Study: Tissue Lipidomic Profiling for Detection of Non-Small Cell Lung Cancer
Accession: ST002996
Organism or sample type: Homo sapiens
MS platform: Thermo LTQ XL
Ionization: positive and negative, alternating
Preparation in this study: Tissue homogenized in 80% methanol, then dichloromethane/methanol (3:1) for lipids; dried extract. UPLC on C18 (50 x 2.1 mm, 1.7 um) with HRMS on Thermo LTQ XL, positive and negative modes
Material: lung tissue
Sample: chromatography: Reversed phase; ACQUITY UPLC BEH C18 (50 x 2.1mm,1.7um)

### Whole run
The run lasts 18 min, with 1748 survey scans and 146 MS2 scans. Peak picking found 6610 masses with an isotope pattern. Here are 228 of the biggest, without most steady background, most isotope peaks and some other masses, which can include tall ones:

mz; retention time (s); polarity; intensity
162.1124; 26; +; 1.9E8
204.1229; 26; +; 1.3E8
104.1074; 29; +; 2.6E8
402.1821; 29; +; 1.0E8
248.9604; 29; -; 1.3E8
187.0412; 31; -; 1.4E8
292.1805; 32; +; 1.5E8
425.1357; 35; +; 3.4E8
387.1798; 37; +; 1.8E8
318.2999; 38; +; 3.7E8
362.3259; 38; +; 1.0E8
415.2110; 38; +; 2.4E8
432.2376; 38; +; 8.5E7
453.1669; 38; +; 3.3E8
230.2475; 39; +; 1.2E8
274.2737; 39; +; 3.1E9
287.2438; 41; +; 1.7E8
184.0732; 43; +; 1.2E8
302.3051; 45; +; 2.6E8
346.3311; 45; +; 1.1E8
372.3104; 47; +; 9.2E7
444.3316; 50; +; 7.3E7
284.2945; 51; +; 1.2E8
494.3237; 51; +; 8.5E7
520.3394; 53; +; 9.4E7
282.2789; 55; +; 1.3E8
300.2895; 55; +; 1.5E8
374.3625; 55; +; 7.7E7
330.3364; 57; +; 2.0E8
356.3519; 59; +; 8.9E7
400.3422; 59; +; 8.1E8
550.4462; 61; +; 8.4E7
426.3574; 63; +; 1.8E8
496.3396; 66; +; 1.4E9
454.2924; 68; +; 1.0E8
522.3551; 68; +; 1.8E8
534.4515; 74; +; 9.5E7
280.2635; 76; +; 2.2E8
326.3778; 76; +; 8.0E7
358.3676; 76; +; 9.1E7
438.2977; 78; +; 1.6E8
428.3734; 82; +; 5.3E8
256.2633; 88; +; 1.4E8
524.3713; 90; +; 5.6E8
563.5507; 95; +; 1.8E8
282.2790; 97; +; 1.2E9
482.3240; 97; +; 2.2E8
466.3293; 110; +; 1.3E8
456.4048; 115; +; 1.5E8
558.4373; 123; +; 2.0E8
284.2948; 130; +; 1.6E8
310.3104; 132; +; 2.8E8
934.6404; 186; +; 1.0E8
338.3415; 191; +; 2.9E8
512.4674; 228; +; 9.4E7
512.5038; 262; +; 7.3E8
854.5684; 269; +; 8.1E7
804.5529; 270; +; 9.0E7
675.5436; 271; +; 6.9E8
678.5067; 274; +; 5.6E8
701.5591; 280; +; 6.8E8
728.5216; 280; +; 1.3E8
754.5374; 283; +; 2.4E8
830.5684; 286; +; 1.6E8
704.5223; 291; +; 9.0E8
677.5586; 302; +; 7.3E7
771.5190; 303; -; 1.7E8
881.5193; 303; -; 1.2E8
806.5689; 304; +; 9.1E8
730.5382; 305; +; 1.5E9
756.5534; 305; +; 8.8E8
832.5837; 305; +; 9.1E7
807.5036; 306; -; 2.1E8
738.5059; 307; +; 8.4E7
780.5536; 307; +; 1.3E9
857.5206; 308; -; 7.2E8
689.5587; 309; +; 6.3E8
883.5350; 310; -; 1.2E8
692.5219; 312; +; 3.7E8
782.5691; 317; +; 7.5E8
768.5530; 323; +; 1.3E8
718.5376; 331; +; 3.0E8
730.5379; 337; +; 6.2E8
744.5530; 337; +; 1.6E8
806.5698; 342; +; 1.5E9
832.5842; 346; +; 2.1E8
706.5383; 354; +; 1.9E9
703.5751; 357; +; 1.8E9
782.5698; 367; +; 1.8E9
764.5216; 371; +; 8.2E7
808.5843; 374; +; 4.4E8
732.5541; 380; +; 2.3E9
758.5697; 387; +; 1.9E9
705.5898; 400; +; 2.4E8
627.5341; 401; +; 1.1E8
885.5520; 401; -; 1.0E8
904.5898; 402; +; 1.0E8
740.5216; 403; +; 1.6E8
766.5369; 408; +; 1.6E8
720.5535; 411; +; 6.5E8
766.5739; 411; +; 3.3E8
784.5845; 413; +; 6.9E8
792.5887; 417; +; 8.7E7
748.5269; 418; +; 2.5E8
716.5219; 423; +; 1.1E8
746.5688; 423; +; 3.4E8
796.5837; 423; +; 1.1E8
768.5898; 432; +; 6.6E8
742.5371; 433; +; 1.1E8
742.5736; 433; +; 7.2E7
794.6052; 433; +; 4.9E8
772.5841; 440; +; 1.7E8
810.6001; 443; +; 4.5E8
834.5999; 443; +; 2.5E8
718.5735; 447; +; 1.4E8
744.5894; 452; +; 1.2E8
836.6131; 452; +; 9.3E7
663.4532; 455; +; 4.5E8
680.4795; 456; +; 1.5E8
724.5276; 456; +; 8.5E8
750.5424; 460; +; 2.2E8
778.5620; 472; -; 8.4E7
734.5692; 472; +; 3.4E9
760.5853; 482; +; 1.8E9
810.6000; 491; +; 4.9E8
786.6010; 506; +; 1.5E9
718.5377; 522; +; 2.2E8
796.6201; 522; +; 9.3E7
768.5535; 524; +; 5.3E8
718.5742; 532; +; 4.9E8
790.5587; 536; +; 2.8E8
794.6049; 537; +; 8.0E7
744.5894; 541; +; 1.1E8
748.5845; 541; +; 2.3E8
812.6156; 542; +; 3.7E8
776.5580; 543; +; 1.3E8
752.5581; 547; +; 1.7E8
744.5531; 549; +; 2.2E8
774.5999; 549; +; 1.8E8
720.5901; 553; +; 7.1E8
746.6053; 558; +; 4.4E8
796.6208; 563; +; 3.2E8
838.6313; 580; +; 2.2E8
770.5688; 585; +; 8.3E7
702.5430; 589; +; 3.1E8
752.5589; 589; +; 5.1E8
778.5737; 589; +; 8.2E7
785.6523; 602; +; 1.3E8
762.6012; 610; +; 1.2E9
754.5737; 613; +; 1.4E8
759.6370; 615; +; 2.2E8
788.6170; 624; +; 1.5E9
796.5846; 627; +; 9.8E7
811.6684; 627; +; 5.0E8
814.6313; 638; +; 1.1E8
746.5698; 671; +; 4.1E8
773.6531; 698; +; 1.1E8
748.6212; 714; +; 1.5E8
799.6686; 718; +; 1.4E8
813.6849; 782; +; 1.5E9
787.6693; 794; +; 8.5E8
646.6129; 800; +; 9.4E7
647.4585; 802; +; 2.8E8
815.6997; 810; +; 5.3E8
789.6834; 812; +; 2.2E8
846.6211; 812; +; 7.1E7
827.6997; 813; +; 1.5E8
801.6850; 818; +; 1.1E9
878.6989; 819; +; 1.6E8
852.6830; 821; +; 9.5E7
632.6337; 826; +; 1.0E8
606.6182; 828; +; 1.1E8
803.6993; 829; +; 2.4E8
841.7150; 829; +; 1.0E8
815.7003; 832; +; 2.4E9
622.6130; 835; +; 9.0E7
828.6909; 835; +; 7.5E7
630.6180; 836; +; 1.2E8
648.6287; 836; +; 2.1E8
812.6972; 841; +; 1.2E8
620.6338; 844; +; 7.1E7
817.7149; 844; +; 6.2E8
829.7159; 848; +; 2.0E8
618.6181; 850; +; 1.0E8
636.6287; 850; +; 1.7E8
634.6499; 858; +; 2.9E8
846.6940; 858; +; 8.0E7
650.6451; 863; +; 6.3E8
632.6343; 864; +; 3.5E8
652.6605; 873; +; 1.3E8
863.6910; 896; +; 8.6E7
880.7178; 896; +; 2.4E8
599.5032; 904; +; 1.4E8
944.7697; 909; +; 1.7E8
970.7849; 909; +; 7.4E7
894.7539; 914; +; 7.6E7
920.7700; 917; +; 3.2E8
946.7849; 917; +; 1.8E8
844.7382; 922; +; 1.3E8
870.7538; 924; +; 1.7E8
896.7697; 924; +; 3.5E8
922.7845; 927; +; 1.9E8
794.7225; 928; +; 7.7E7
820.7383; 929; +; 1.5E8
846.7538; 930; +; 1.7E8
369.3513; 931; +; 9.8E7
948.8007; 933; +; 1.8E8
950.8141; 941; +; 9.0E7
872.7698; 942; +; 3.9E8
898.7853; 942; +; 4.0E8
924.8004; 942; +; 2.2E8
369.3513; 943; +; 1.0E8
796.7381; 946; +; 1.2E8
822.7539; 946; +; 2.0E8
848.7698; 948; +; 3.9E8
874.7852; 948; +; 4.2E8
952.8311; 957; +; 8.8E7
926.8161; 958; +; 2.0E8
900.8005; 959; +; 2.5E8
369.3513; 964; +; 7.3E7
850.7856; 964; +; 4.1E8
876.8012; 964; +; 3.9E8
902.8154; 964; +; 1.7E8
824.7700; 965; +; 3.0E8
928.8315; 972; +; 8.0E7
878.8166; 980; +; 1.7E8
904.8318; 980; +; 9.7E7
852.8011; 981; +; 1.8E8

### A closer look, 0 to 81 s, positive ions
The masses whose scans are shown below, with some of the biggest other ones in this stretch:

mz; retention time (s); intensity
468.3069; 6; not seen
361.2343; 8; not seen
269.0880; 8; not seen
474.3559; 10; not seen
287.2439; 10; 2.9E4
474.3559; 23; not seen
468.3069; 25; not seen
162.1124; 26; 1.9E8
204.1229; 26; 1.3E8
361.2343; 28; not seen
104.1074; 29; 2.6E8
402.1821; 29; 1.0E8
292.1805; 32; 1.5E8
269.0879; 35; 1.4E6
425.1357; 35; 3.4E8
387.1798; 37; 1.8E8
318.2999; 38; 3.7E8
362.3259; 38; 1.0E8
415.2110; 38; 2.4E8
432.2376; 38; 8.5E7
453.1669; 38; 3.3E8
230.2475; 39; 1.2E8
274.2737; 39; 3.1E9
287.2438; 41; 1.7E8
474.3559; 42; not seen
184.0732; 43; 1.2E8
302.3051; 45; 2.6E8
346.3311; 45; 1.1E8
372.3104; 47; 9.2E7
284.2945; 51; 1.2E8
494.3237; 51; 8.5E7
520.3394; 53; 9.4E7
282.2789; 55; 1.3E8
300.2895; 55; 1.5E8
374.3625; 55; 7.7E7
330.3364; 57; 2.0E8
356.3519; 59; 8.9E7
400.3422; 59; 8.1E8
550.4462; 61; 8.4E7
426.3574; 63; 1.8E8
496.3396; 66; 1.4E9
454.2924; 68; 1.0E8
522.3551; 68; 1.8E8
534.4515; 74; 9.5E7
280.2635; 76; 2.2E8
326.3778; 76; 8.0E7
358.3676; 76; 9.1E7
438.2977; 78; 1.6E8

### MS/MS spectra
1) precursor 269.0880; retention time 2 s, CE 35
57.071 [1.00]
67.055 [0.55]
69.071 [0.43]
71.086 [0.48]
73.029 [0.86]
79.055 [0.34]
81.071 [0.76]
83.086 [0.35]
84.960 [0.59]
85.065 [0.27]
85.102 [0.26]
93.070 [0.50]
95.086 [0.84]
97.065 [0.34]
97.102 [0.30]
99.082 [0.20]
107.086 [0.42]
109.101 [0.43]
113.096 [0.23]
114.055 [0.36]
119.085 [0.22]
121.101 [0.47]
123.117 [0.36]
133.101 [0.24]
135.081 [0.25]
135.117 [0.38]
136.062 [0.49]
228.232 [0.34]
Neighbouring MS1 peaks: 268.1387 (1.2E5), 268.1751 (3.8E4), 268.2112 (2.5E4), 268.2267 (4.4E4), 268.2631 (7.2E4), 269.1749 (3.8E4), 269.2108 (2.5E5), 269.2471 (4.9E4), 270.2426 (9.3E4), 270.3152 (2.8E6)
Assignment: Ion formula probably C10H13N4O5+. The call may need more than this one scan.
Peaks: m/z 57.071 C4H9+ | m/z 67.055 C5H7+ | m/z 69.071 C5H9+ | m/z 79.055 C6H7+ | m/z 81.071 C6H9+ | m/z 83.086 C6H11+ | m/z 85.065 C5H9O+ | m/z 93.070 C7H9+ | m/z 95.086 C7H11+ | m/z 97.065 C6H9O+ | m/z 97.102 C7H13+ | m/z 107.086 C8H11+ | m/z 109.101 C8H13+ | m/z 113.096 C7H13O+ | m/z 114.055 C5H8NO2+ | m/z 136.062 C7H8N2O+•

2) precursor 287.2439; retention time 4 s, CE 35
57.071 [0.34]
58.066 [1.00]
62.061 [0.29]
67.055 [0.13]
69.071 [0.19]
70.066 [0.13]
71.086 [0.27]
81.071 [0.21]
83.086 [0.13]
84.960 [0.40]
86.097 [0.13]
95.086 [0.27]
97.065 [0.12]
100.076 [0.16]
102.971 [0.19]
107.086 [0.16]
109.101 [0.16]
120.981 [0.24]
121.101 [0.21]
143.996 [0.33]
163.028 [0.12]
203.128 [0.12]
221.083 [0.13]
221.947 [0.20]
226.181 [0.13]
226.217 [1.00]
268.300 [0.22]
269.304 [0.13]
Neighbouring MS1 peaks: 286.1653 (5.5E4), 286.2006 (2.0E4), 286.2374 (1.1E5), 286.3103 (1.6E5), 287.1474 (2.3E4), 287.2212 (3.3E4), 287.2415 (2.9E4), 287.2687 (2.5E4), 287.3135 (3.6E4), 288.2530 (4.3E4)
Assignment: Fragments with one fitting formula: 109.101 C8H13+, 100.076 C5H10NO+, 86.097 C5H12N+, 83.086 C6H11+, 70.066 C4H8N+, 69.071 C5H9+, 67.055 C5H7+. The spectrum may be mixed.

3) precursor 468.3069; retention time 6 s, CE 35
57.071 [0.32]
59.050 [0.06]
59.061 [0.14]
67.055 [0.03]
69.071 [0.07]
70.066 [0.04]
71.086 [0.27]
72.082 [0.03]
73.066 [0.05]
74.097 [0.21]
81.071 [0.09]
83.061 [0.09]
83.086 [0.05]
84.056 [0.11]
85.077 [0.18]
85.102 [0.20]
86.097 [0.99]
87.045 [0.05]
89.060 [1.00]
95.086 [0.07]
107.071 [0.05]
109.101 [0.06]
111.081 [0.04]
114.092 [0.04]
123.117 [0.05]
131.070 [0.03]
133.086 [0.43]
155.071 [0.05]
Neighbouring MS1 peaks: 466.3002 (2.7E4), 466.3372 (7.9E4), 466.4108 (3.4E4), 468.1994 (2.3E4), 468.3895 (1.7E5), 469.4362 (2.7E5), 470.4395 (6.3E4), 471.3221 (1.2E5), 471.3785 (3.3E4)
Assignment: Fragments with one fitting formula: 133.086 C6H13O3+, 109.101 C8H13+, 107.071 C4H11O3+, 95.086 C7H11+, 89.060 C4H9O2+, 87.045 C4H7O2+, 85.102 C6H13+, 85.077 C4H9N2+, 81.071 C6H9+. Often a marker: 133.086 (polyethylene glycol unit), 89.060 (polyethylene glycol unit); isomers are possible.

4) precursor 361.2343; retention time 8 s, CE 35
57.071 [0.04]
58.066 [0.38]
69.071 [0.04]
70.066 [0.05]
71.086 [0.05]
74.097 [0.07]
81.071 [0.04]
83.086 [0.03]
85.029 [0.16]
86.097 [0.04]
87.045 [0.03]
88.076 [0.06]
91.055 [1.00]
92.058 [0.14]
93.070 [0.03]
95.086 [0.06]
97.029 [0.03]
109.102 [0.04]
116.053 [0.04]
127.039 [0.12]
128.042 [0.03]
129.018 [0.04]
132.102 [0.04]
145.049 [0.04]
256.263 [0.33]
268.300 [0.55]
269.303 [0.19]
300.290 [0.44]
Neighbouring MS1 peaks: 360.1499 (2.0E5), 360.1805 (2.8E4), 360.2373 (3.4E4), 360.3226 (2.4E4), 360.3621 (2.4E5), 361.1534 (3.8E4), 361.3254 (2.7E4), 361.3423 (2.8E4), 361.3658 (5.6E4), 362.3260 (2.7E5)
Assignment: [M+Na]+ of C20H34O4; a weak lead is aphidicolin, CC1(CO)C(O)CCC2(C)C1CCC1CC3CC12CCC3(O)CO or something close to it.

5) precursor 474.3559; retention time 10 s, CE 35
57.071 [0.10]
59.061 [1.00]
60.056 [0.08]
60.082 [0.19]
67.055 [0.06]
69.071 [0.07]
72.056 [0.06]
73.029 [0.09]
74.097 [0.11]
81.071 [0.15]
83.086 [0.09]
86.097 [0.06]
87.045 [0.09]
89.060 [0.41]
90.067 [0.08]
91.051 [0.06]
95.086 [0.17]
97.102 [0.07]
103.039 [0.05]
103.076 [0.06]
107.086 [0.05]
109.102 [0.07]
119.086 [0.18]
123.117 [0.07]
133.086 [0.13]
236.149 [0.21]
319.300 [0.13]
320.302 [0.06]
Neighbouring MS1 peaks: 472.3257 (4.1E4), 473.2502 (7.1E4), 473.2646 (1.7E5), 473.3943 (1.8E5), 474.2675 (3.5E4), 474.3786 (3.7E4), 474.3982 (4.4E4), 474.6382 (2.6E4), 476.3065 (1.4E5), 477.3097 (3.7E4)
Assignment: Fragments with one fitting formula: 133.086 C6H13O3+, 123.117 C9H15+, 119.086 C9H11+, 109.102 C8H13+, 107.086 C8H11+, 103.076 C5H11O2+, 97.102 C7H13+, 95.086 C7H11+, 87.045 C4H7O2+, 86.097 C5H12N+, 83.086 C6H11+, 74.097 C4H12N+, 73.029 C3H5O2+, 69.071 C5H9+.

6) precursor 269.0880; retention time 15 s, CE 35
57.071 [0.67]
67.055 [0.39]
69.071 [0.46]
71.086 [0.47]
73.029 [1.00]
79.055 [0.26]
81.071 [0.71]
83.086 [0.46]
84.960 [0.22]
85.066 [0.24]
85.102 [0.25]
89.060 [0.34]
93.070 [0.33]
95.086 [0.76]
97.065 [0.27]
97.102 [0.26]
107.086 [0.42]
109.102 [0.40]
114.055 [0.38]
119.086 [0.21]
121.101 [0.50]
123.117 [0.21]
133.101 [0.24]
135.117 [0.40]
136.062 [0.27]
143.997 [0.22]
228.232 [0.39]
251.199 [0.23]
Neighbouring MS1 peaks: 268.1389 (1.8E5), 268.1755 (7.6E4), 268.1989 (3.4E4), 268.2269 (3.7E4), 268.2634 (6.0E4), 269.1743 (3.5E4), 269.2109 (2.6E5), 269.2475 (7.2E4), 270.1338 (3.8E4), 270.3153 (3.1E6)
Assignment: Ion formula probably C10H13N4O5+. The call may need more than this one scan.
Peaks: m/z 67.055 C5H7+ | m/z 69.071 C5H9+ | m/z 73.029 C3H5O2+ | m/z 79.055 C6H7+ | m/z 81.071 C6H9+ | m/z 83.086 C6H11+ | m/z 85.066 C5H9O+ | m/z 89.060 C4H9O2+ | m/z 93.070 C7H9+ | m/z 95.086 C7H11+ | m/z 97.065 C6H9O+ | m/z 97.102 C7H13+ | m/z 107.086 C8H11+ | m/z 109.102 C8H13+ | m/z 114.055 C5H8NO2+ | m/z 136.062 C7H8N2O+•

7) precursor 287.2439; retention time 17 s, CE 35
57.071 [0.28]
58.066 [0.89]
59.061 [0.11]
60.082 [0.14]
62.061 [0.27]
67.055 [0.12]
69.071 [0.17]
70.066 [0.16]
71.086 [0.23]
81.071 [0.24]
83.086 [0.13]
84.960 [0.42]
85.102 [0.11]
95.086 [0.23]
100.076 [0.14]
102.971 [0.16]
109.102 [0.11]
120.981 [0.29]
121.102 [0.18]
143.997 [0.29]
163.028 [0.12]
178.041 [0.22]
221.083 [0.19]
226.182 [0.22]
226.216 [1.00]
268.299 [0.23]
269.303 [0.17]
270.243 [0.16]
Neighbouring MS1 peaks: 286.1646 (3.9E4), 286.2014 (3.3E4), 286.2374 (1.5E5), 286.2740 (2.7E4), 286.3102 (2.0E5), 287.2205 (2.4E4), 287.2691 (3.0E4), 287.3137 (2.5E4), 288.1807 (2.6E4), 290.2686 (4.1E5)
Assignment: Fragments with one fitting formula: 100.076 C5H10NO+, 83.086 C6H11+.

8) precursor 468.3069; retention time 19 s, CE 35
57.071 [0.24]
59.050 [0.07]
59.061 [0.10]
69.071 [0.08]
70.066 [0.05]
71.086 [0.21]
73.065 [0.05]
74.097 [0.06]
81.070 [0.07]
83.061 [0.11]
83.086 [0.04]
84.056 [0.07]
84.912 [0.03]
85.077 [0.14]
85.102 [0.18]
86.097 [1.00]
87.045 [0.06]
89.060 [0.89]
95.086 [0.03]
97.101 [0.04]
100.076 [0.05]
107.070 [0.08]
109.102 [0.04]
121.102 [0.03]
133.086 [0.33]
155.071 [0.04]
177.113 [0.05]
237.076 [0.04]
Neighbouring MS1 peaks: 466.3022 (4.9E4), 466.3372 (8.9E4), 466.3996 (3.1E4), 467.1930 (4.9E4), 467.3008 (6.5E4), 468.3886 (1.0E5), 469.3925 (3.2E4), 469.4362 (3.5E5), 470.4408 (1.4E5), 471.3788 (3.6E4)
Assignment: Fragments with one fitting formula: 133.086 C6H13O3+, 107.070 C4H11O3+, 100.076 C5H10NO+, 89.060 C4H9O2+, 87.045 C4H7O2+, 86.097 C5H12N+, 85.102 C6H13+, 81.070 C6H9+, 74.097 C4H12N+. Often a marker: 133.086 (polyethylene glycol unit), 89.060 (polyethylene glycol unit), 86.097 (leucine or isoleucine immonium); isomers are possible. Ranked ion formulas (unconfirmed): C24H42N3O6+ 0.23; C22H47NO7P+ 0.12.

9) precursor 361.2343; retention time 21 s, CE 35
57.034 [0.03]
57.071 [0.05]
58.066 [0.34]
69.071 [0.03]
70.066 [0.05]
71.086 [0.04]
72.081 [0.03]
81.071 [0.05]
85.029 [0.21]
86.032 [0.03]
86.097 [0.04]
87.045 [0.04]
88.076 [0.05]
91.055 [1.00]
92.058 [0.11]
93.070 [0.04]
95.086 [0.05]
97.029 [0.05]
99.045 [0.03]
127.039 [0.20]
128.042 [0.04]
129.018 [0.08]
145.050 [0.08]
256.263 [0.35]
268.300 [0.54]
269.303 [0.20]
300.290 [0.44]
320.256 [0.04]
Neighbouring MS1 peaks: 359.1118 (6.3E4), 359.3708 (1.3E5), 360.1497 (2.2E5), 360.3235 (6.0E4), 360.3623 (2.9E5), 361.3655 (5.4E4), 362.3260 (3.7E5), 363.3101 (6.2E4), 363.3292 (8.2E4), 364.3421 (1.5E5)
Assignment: [M+Na]+ of C20H34O4; a weak lead is aphidicolin, CC1(CO)C(O)CCC2(C)C1CCC1CC3CC12CCC3(O)CO or something close to it.

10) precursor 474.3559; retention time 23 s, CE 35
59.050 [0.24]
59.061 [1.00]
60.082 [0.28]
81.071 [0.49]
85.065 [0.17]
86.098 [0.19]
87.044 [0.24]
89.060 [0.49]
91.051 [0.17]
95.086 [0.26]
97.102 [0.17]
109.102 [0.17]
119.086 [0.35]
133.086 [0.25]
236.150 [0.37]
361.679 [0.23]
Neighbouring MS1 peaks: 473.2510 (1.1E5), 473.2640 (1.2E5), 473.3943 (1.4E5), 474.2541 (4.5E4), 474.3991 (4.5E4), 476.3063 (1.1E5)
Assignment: Fragments with one fitting formula: 133.086 C6H13O3+, 119.086 C9H11+, 109.102 C8H13+, 97.102 C7H13+, 95.086 C7H11+, 89.060 C4H9O2+, 87.044 C4H7O2+, 85.065 C5H9O+. Often a marker: 133.086 (polyethylene glycol unit), 89.060 (polyethylene glycol unit); isomers are possible.

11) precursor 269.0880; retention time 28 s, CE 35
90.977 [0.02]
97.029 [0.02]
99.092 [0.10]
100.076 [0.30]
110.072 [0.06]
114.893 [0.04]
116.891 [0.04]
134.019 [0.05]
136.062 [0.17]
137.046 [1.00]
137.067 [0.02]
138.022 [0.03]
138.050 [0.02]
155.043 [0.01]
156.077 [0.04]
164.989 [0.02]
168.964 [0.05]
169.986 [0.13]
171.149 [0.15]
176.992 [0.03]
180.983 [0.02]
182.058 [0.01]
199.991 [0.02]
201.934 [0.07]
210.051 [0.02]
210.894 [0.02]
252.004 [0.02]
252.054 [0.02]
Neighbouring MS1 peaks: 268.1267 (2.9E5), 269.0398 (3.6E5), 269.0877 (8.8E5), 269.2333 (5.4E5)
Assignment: Composition C10H13N4O5+; not identified further.
Peaks: m/z 100.076 C5H10NO+ | m/z 110.072 C5H8N3+ | m/z 137.046 C5H5N4O+ | m/z 156.077 C6H10N3O2+
Ranked candidates for C10H12N4O5 [M+H]+: Allopurinol riboside, OCC1OC(n2ncc3c(O)ncnc32)C(O)C1O (0.26) | Inosine, O=c1nc[nH]c2c1ncn2C1OC(CO)C(O)C1O (0.13) | O=c1ncn(C2OC(CO)C(O)C2O)c2nc[nH]c12 (0.04) | other (0.57)

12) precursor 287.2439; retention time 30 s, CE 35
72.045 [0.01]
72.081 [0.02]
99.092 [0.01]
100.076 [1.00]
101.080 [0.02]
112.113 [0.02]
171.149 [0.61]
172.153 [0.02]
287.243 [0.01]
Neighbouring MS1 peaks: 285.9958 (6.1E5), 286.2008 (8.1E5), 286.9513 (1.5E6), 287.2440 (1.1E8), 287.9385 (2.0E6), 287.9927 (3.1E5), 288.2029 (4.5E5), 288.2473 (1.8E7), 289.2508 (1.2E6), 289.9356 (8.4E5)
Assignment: Likely N1,N12-Diacetylspermine, CC(=O)NCCCNCCCCNCCCNC(C)=O (C14H30N4O2, [M+H]+). Likely class: Carboximidic acids and derivatives.
Peaks: m/z 100.076 C5H10NO+ (*CCCNC(C)=O) | m/z 171.149 C9H19N2O+ (*CCCCNCCCNC(C)=O) | m/z 287.243 C14H31N4O2+ (precursor)
Ranked candidates for C14H30N4O2 [M+H]+: N1,N12-Diacetylspermine, CC(=O)NCCCNCCCCNCCCNC(C)=O (0.73) | other (0.27)

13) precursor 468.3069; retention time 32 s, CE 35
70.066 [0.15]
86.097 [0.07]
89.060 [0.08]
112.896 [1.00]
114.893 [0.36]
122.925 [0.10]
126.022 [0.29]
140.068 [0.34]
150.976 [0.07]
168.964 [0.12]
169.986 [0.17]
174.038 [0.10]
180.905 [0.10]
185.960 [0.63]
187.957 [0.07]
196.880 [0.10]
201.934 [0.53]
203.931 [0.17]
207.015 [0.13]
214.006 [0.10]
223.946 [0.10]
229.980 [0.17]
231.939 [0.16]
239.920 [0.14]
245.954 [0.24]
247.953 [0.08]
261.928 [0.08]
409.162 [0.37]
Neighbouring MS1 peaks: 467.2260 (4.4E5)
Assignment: No confident match or formula.

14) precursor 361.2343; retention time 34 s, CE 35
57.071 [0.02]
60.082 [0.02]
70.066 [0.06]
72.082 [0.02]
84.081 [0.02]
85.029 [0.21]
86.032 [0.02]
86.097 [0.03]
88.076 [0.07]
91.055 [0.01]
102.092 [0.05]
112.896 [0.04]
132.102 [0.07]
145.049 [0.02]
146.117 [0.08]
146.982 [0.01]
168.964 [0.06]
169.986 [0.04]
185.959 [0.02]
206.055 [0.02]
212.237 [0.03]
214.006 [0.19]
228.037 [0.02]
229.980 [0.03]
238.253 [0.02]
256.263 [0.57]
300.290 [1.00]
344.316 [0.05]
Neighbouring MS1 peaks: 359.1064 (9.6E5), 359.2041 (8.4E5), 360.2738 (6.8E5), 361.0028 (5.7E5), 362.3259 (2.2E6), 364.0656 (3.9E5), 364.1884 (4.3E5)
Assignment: Fragments with one fitting formula: 146.117 C7H16NO2+, 132.102 C6H14NO2+, 88.076 C4H10NO+, 85.029 C4H5O2+. Often a marker: 85.029 (the acylcarnitine marker); isomers are possible.

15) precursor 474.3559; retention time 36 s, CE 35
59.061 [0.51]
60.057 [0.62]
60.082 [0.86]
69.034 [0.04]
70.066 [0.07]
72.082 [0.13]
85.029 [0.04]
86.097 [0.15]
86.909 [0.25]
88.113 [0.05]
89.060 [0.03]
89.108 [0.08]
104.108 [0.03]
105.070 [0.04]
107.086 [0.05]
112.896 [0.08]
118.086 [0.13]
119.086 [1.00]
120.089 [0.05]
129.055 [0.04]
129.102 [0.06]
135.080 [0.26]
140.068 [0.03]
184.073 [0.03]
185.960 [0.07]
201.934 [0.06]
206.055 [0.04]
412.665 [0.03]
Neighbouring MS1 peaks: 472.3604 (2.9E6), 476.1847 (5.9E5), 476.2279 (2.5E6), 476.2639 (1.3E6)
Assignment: Fragments with one fitting formula: 135.080 C9H11O+, 129.102 C6H13N2O+, 119.086 C9H11+, 118.086 C5H12NO2+, 107.086 C8H11+, 89.108 C4H13N2+, 86.097 C5H12N+.

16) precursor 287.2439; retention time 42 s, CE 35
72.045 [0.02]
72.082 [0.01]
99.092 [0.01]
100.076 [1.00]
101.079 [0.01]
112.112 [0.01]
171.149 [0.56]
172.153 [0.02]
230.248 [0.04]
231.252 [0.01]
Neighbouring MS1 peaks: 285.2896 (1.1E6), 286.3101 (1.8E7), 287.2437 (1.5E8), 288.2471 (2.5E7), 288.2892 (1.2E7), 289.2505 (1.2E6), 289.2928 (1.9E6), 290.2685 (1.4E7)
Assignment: Likely N1,N12-Diacetylspermine, CC(=O)NCCCNCCCCNCCCNC(C)=O (C14H30N4O2, [M+H]+). Likely class: Carboximidic acids and derivatives.
Peaks: m/z 100.076 C5H10NO+ (*CCCNC(C)=O) | m/z 171.149 C9H19N2O+ (*CCCCNCCCNC(C)=O)
Ranked candidates for C14H30N4O2 [M+H]+: N1,N12-Diacetylspermine, CC(=O)NCCCNCCCCNCCCNC(C)=O (0.73) | other (0.27)

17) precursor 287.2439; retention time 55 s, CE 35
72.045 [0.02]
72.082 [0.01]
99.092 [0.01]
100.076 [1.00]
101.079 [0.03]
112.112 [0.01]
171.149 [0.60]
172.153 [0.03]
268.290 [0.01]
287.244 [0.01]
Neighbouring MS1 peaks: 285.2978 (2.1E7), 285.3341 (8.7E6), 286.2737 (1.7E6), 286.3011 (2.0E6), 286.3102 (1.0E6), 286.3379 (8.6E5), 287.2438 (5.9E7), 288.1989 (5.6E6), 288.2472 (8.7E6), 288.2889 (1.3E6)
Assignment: Likely N1,N12-Diacetylspermine, CC(=O)NCCCNCCCCNCCCNC(C)=O (C14H30N4O2, [M+H]+). Likely class: Carboximidic acids and derivatives.
Peaks: m/z 100.076 C5H10NO+ (*CCCNC(C)=O) | m/z 171.149 C9H19N2O+ (*CCCCNCCCNC(C)=O) | m/z 287.244 C14H31N4O2+ (precursor)
Ranked candidates for C14H30N4O2 [M+H]+: N1,N12-Diacetylspermine, CC(=O)NCCCNCCCCNCCCNC(C)=O (0.73) | other (0.27)

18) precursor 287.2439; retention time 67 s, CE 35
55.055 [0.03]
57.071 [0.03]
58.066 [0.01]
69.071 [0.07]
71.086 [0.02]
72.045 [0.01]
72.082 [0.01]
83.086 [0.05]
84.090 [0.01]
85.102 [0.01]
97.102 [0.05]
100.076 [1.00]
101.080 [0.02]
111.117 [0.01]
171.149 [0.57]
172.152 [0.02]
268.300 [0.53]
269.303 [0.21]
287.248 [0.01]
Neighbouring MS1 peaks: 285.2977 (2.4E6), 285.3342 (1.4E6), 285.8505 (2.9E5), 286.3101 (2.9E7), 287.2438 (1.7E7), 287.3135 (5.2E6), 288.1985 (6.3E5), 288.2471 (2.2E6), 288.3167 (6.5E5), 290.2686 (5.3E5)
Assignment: Fragments with one fitting formula: 171.149 C9H19N2O+, 100.076 C5H10NO+.

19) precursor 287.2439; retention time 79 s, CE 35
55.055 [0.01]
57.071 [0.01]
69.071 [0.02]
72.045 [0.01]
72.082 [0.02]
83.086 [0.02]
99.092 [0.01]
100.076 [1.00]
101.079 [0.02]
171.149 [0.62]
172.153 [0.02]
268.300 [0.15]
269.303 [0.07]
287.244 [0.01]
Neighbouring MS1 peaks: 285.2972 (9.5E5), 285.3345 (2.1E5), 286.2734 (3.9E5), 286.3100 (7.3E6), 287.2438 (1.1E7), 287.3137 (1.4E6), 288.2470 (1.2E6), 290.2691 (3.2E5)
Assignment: Likely N1,N12-Diacetylspermine, CC(=O)NCCCNCCCCNCCCNC(C)=O (C14H30N4O2, [M+H]+). Likely class: Carboximidic acids and derivatives.
Peaks: m/z 100.076 C5H10NO+ (*CCCNC(C)=O) | m/z 171.149 C9H19N2O+ (*CCCCNCCCNC(C)=O) | m/z 287.244 C14H31N4O2+ (precursor)
Ranked candidates for C14H30N4O2 [M+H]+: N1,N12-Diacetylspermine, CC(=O)NCCCNCCCCNCCCNC(C)=O (0.72) | other (0.28)

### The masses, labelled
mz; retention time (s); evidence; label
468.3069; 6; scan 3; not assigned
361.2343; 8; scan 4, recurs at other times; tentatively aphidicolin or an isomer, C20H34O4 [M+Na]+ (not in the survey scan, so doubtful) (perhaps background, or a peak's tail)
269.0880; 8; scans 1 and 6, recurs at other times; tentatively C10H13N4O5+ (not in the survey scan, so doubtful) (perhaps background, or a peak's tail)
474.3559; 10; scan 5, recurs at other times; not assigned (perhaps background, or a peak's tail)
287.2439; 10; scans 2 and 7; not assigned
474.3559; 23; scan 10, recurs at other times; not assigned (perhaps background, or a peak's tail)
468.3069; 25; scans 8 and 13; not assigned
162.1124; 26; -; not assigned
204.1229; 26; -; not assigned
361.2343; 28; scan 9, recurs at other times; tentatively aphidicolin or an isomer, C20H34O4 [M+Na]+ (not in the survey scan, so doubtful) (perhaps background, or a peak's tail)
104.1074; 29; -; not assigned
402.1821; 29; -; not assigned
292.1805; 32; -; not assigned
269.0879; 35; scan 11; C10H13N4O5+
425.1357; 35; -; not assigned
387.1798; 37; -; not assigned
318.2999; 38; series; likely an ethoxylated polymer, in a series with steps of C2H4O
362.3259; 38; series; likely an ethoxylated polymer, in a series with steps of C2H4O
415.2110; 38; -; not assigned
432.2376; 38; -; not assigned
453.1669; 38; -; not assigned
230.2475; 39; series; likely an ethoxylated polymer, in a series with steps of C2H4O
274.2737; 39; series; likely an ethoxylated polymer, in a series with steps of C2H4O
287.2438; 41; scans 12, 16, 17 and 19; likely N1,N12-Diacetylspermine, C14H30N4O2 [M+H]+
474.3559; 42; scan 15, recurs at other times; not assigned (perhaps background, or a peak's tail)
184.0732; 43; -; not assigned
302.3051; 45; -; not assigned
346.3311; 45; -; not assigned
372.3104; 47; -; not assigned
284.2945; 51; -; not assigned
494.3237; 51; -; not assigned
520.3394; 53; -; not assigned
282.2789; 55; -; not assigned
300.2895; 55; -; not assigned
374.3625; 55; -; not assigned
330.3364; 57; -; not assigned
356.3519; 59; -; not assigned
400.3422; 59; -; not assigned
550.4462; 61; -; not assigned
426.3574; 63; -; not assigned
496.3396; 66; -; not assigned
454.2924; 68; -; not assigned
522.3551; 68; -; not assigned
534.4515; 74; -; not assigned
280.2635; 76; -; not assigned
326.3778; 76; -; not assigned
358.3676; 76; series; likely an ethoxylated polymer, in a series with steps of C2H4O
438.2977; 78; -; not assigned